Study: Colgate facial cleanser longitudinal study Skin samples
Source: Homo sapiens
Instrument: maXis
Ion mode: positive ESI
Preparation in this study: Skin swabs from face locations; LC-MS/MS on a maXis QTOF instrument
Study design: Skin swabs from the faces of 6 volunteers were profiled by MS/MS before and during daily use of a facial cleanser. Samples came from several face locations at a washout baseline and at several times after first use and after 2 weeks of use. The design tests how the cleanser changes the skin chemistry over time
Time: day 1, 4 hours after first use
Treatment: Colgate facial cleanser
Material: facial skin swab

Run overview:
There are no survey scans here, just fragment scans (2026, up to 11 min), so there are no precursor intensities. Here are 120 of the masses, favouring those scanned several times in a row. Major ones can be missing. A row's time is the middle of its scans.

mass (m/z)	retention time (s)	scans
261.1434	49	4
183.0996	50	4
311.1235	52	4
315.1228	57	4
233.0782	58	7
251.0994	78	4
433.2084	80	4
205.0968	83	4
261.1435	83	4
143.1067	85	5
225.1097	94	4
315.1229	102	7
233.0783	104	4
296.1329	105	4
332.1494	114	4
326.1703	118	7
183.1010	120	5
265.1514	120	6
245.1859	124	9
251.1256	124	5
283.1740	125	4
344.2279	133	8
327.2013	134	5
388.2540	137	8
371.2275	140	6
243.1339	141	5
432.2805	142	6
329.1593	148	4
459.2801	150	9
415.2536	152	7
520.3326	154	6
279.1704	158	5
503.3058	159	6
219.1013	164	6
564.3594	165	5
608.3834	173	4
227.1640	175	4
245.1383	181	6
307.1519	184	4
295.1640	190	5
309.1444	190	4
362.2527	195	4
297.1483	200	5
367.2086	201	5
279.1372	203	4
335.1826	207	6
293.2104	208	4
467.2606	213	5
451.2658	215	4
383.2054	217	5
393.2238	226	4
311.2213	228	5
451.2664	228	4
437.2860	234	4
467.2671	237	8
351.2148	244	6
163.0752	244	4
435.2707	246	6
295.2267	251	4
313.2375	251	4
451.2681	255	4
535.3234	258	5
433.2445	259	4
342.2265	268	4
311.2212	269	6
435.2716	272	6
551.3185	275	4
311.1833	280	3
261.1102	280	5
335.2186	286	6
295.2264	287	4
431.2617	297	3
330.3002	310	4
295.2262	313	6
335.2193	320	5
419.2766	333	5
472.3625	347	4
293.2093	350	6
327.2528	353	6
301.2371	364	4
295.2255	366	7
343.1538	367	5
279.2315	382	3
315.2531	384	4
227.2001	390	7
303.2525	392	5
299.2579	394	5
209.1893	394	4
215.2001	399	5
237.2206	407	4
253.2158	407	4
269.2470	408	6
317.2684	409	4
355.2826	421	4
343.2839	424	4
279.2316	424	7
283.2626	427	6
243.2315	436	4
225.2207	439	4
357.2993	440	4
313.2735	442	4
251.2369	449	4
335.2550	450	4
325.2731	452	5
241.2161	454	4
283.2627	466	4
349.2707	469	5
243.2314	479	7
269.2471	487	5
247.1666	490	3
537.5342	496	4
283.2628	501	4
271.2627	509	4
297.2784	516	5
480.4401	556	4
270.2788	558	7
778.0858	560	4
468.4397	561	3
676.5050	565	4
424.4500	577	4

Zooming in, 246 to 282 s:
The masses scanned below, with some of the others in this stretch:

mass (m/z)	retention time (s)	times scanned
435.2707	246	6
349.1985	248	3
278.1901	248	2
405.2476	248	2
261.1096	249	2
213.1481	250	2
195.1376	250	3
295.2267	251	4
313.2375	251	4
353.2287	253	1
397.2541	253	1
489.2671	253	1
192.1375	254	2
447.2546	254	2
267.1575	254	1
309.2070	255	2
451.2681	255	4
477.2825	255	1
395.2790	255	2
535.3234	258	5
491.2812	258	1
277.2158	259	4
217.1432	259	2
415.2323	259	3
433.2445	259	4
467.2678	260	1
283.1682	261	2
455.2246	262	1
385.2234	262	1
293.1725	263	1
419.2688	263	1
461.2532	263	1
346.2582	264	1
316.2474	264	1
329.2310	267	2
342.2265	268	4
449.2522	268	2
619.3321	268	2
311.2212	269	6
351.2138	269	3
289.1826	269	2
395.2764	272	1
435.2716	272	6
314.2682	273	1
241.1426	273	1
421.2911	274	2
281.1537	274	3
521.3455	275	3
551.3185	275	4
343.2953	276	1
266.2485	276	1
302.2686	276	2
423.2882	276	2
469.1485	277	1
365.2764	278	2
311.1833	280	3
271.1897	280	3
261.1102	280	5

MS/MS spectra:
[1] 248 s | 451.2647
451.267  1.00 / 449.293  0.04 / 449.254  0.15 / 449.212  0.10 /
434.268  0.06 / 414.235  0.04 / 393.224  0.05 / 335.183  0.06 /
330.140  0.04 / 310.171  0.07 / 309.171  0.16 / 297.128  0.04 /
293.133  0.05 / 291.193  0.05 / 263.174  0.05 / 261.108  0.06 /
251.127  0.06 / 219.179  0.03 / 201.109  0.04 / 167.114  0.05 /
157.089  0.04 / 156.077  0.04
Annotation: Ion formula probably C23H40NaO7+. The call may need more than this one scan.

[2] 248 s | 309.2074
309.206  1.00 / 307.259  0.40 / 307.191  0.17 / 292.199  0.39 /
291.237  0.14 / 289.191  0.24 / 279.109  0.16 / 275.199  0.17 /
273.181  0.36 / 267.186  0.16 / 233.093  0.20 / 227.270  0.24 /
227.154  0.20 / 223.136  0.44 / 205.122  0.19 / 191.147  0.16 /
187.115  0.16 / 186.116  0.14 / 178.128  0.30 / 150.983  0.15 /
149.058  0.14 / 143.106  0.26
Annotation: Ion formula probably C18H29O4+. A better scan would help confirm this. Much of the strong signal is not assigned to this ion.

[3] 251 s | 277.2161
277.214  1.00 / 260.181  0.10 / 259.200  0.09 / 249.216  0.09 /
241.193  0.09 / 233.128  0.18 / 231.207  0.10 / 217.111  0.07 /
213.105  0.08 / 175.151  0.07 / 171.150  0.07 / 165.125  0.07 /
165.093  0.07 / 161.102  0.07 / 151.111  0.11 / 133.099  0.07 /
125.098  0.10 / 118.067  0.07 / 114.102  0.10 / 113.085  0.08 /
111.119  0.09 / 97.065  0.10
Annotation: Peaks explained: 241.193 C18H25+, 151.111 C10H15O+, 97.065 C6H9O+. Ion formula probably C18H29O2+.

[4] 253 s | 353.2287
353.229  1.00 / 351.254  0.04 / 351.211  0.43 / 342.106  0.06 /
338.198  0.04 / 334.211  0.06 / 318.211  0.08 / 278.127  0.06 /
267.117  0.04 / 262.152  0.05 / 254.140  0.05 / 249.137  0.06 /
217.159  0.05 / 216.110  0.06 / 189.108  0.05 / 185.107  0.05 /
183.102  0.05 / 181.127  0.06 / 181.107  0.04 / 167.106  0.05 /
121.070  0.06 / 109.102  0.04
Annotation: Ion formula probably C20H33O5+. A better scan would help confirm this.

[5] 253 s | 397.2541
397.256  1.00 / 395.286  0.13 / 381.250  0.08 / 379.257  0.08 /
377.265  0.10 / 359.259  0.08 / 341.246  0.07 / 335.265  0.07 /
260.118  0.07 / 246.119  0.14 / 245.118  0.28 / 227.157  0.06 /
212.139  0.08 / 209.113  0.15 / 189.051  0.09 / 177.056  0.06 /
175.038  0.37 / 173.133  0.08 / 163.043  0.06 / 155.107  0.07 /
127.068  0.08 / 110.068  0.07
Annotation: Ion formula probably C20H38NaO6+. This ion alone may not settle the call.

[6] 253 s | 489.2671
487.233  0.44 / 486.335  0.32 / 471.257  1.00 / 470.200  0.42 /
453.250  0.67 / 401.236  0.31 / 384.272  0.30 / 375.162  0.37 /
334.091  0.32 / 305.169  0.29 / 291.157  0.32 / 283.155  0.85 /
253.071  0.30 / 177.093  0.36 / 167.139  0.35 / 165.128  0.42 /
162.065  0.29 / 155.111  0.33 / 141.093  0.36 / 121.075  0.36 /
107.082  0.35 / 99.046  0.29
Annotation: Neutral losses: H2O to 471.257. By mass alone: 165.128 C11H17O+.

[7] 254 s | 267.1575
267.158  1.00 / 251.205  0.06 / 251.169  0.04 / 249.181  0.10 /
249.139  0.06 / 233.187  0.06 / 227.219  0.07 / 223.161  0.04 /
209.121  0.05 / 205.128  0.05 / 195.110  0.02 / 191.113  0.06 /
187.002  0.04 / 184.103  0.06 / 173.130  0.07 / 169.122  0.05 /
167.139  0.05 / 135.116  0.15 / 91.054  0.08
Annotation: Neutral losses: C5H8O4 to 135.116. Ion formula C15H23O4+; adduct and structure open. A better scan would help confirm this.

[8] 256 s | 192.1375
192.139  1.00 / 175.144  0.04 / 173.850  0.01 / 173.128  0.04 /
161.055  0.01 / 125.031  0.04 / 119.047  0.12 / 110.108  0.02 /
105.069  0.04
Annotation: Ion formula C12H18NO+; adduct and structure open.

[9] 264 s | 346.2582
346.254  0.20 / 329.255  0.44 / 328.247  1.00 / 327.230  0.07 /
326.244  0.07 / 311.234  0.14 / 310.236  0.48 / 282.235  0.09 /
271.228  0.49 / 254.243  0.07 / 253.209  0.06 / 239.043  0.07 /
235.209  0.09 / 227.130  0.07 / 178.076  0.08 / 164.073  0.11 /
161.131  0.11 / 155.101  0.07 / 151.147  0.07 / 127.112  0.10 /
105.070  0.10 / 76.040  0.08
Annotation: Fragment formulas: 328.247 C18H34NO4+, 271.228 C16H31O3+. Ion formula C18H36NO5+; adduct and structure open. (p = 0.93).
Candidates for C18H35NO5 [M+H]+, with the chance of each:
  Broussonetine C, O=C(CCCO)CCCCCCCCCC1NC(CO)C(O)C1O 0.14
  Broussonetine D, O=C(CCCCO)CCCCCCCCC1NC(CO)C(O)C1O 0.11
  something else 0.75

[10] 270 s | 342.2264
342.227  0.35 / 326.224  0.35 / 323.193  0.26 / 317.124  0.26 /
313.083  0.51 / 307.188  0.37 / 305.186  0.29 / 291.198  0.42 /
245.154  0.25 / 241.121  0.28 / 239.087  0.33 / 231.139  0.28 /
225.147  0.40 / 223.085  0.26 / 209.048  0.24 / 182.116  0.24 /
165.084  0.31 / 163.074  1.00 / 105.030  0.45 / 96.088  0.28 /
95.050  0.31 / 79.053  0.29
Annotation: Neutral losses: H2O + NH3 to 307.188. Ion formula probably C18H32NO5+.

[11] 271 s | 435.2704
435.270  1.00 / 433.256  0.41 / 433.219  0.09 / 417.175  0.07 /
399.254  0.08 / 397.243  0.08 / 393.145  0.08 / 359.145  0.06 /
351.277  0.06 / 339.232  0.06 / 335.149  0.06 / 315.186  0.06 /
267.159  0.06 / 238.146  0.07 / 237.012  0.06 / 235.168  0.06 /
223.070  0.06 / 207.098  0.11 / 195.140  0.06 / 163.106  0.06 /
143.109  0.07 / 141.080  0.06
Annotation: Assigned product ions: 339.232 C23H31O2+, 267.159 C15H23O4+, 207.098 C10H16NaO3+. Ion formula probably C23H40NaO6+.

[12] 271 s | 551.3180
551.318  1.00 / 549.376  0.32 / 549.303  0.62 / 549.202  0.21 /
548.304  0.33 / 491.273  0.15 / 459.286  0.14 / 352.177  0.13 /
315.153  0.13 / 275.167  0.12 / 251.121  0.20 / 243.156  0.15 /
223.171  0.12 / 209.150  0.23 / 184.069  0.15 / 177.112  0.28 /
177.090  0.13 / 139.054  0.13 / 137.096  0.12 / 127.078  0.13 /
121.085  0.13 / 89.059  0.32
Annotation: By mass alone: 137.096 C9H13O+, 121.085 C5H13O3+, 89.059 C4H9O2+. Often a marker: 89.059 (polyethylene glycol unit); isomers are possible.

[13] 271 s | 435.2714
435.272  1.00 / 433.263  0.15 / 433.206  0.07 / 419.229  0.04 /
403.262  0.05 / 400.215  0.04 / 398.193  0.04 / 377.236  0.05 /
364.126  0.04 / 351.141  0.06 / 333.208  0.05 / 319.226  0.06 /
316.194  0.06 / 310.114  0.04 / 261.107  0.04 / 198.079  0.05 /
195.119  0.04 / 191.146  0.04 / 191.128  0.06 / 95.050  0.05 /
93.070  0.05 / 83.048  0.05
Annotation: Ion formula probably C25H39O6+. A better scan would help confirm this.

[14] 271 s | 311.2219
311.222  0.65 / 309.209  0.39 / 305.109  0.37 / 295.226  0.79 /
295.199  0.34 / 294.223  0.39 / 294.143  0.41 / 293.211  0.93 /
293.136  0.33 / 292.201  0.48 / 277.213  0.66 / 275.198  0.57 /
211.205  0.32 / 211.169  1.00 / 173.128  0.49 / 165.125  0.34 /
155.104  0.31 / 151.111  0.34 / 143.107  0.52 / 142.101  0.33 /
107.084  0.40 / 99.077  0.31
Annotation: Neutral losses: H2O to 293.211. Fragments: 293.211 C18H29O3+, 275.198 C18H27O2+, 211.205 C14H27O+, 211.169 C13H23O2+, 151.111 C10H15O+, 143.107 C8H15O2+. Ion C18H31O4+, likely [M+H]+ of C18H30O4; structure open. Much of the strong signal is not assigned to this ion.

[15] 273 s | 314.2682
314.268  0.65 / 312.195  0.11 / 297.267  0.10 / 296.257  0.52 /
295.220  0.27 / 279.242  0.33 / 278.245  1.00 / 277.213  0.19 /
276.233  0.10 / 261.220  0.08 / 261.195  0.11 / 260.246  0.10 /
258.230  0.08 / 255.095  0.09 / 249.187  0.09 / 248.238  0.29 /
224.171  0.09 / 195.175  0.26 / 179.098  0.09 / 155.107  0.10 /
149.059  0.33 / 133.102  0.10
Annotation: Fragments: 296.257 C18H34NO2+, 278.245 C18H32NO+. Ion formula C18H36NO3+; adduct and structure open. (p = 0.99)

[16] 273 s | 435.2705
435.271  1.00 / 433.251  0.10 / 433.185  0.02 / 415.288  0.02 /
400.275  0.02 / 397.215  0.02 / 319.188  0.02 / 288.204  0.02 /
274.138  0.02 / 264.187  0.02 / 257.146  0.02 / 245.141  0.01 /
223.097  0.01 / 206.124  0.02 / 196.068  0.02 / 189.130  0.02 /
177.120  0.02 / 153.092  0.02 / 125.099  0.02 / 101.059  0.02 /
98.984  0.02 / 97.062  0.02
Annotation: Ion formula probably C25H39O6+. A better scan would help confirm this.

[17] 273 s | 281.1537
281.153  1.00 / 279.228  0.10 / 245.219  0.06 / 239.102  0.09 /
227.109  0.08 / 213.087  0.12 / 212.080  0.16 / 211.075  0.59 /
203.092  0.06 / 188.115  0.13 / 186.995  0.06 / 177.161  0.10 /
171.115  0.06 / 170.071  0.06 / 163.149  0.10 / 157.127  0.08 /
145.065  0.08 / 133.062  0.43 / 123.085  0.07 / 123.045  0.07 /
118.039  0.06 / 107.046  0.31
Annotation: Assigned product ions: 211.075 C14H11O2+, 145.065 C10H9O+, 123.045 C7H7O2+. Ion formula probably C19H21O2+.

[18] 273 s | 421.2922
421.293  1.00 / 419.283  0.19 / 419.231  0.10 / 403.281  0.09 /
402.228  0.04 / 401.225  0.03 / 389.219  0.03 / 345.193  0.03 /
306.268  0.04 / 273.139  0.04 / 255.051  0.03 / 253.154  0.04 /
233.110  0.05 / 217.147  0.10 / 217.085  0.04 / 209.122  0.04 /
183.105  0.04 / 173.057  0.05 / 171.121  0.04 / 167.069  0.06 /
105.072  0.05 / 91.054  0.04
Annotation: Neutral losses: H2O to 403.281. By mass alone: 91.054 C7H7+. Often a marker: 91.054 (benzyl or tropylium); isomers are possible.

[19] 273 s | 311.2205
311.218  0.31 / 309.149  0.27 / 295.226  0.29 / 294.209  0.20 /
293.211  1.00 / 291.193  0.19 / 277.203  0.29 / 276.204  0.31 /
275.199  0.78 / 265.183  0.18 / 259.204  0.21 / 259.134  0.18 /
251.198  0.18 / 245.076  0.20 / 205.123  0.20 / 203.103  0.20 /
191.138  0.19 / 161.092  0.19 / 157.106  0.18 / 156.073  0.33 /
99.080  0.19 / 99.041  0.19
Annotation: Neutral losses: H2O to 293.211, 2 H2O to 275.199, C2H4O2 to 251.198. Fragment formulas: 293.211 C18H29O3+, 275.199 C18H27O2+. Ion C18H31O4+, likely [M+H]+ of C18H30O4; structure open. Much of the strong signal is not assigned to this ion.

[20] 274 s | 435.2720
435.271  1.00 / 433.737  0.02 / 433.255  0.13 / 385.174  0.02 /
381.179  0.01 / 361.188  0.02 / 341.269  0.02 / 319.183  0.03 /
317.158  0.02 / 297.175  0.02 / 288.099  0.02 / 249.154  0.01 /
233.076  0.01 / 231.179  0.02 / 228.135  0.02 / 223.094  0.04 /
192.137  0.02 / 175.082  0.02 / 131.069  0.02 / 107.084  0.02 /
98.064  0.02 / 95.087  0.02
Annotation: Ion formula probably C25H39O6+. A better scan would help confirm this.

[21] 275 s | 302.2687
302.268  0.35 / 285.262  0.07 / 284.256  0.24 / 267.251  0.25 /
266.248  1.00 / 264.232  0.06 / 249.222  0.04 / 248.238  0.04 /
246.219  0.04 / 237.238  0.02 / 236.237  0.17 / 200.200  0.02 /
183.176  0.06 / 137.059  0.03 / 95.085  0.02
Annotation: Neutral losses: H2O to 284.256, 2 H2O to 266.248. Fragments: 284.256 C17H34NO2+, 266.248 C17H32NO+, 236.237 C16H30N+. A weak lead: SPB 17:1;O3, C17H35NO3, [M+H]+. (p = 0.67)

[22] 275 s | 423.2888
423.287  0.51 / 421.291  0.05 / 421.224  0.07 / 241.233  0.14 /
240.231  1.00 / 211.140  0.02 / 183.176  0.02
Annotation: [M+H]+ of C20H42N2O5S; probably CCCCCCCCCCCC(=O)NCCC[N+](C)(C)CC(O)CS(=O)(=O)[O-] or a near isomer. (p = 0.79) Likely class: Fatty Acyls.

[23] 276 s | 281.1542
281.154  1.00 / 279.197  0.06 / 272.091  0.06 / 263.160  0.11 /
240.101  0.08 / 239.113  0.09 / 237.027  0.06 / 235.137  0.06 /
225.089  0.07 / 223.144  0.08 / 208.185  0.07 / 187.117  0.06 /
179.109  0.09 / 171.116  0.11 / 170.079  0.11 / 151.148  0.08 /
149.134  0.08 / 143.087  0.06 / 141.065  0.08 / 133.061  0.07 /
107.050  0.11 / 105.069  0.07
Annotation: Ion formula probably C19H21O2+. A better scan would help confirm this.

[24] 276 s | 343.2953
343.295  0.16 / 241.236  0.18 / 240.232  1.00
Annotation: Ion formula C19H39N2O3+; adduct and structure open. (p = 1.00)

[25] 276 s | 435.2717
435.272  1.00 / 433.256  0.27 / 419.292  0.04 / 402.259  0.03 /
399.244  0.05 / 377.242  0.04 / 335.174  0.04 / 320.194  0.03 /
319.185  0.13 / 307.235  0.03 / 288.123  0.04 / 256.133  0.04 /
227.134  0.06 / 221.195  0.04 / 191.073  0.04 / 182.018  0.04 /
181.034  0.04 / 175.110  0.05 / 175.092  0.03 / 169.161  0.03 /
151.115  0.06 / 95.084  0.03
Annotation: Ion formula probably C25H39O6+. A better scan would help confirm this.

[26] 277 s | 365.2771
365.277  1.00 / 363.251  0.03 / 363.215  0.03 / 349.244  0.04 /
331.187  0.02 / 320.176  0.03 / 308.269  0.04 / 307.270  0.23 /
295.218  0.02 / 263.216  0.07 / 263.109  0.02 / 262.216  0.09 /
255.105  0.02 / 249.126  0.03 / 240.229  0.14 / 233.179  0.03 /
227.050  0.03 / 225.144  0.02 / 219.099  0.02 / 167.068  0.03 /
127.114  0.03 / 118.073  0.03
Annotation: Peaks explained: 349.244 C18H34N2NaO3+, 307.270 C17H36N2NaO+, 262.216 C17H28NO+. Lauramidopropyl betaine, CCCCCCCCCCCC(=O)NCCC[N+](C)(C)CC(=O)[O-] or a close isomer (C19H38N2O3, [M+Na]+).

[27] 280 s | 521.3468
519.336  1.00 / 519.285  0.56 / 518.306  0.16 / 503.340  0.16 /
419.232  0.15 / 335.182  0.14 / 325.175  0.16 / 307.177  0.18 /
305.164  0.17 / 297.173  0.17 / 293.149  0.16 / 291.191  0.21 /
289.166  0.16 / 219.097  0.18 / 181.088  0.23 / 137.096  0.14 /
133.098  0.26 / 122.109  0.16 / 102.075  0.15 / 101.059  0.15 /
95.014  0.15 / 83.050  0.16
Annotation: By mass alone: 83.050 C5H7O+.

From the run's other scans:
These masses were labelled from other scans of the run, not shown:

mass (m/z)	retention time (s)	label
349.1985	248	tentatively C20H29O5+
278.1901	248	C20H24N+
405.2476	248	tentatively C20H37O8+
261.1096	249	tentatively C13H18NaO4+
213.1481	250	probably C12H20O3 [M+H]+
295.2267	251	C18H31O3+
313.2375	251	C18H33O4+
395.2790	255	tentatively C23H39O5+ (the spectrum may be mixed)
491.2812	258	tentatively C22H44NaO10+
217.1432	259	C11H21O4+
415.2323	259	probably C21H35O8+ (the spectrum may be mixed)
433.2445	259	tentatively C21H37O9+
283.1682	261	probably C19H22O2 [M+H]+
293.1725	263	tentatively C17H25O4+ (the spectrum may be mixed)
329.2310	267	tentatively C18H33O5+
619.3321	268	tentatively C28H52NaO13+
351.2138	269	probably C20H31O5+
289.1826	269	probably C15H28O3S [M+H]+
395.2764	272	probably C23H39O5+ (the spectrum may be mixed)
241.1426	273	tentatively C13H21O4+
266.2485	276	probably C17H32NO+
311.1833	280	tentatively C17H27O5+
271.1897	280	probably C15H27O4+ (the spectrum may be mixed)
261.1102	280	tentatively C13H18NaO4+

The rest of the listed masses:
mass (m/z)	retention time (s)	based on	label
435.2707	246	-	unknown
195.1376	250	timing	probably [M+H-H2O]+ of the molecule that gives 213.1481 (C12H20O3)
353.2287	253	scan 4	tentatively C20H33O5+
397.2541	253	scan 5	tentatively C20H38NaO6+
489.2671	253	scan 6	unknown
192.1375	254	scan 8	probably C12H18NO+
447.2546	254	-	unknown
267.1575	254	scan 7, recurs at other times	probably C15H23O4+ (perhaps background, or a peak's tail)
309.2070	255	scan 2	tentatively C18H29O4+ (the spectrum may be mixed)
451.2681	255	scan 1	tentatively C23H40NaO7+
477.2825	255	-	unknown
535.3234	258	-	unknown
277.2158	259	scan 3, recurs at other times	tentatively C18H29O2+ (perhaps background, or a peak's tail)
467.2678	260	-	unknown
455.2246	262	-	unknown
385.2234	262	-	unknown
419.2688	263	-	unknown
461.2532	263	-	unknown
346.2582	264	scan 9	C18H36NO5+
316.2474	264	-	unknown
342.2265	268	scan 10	tentatively C18H32NO5+
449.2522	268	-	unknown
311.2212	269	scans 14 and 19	probably C18H30O4 [M+H]+ (the spectrum may be mixed)
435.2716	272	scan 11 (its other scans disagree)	tentatively C23H40NaO6+
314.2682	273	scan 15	C18H36NO3+
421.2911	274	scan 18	unknown
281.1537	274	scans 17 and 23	tentatively C19H21O2+
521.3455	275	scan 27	unknown
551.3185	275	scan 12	unknown
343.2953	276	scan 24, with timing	probably [M+H]+ of the molecule that gives 365.2764 (likely Lauramidopropyl betaine or an isomer), usually a lab contaminant
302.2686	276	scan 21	tentatively SPB 17:1;O3, C17H35NO3 [M+H]+
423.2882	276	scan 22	likely CCCCCCCCCCCC(=O)NCCC[N+](C)(C)CC(O)CS(=O)(=O)[O-] or an isomer, C20H42N2O5S [M+H]+, usually a lab contaminant
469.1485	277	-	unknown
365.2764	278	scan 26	likely Lauramidopropyl betaine or an isomer, C19H38N2O3 [M+Na]+, usually a lab contaminant

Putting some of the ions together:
- At 250 s, 2 masses probably come from one molecule, C12H20O3: 213.1481 [M+H]+ and 195.1376 [M+H-H2O]+.
- At 278 s, 2 masses probably come from one molecule, likely Lauramidopropyl betaine or an isomer (C19H38N2O3), usually a lab contaminant: 365.2764 [M+Na]+ and 343.2953 [M+H]+.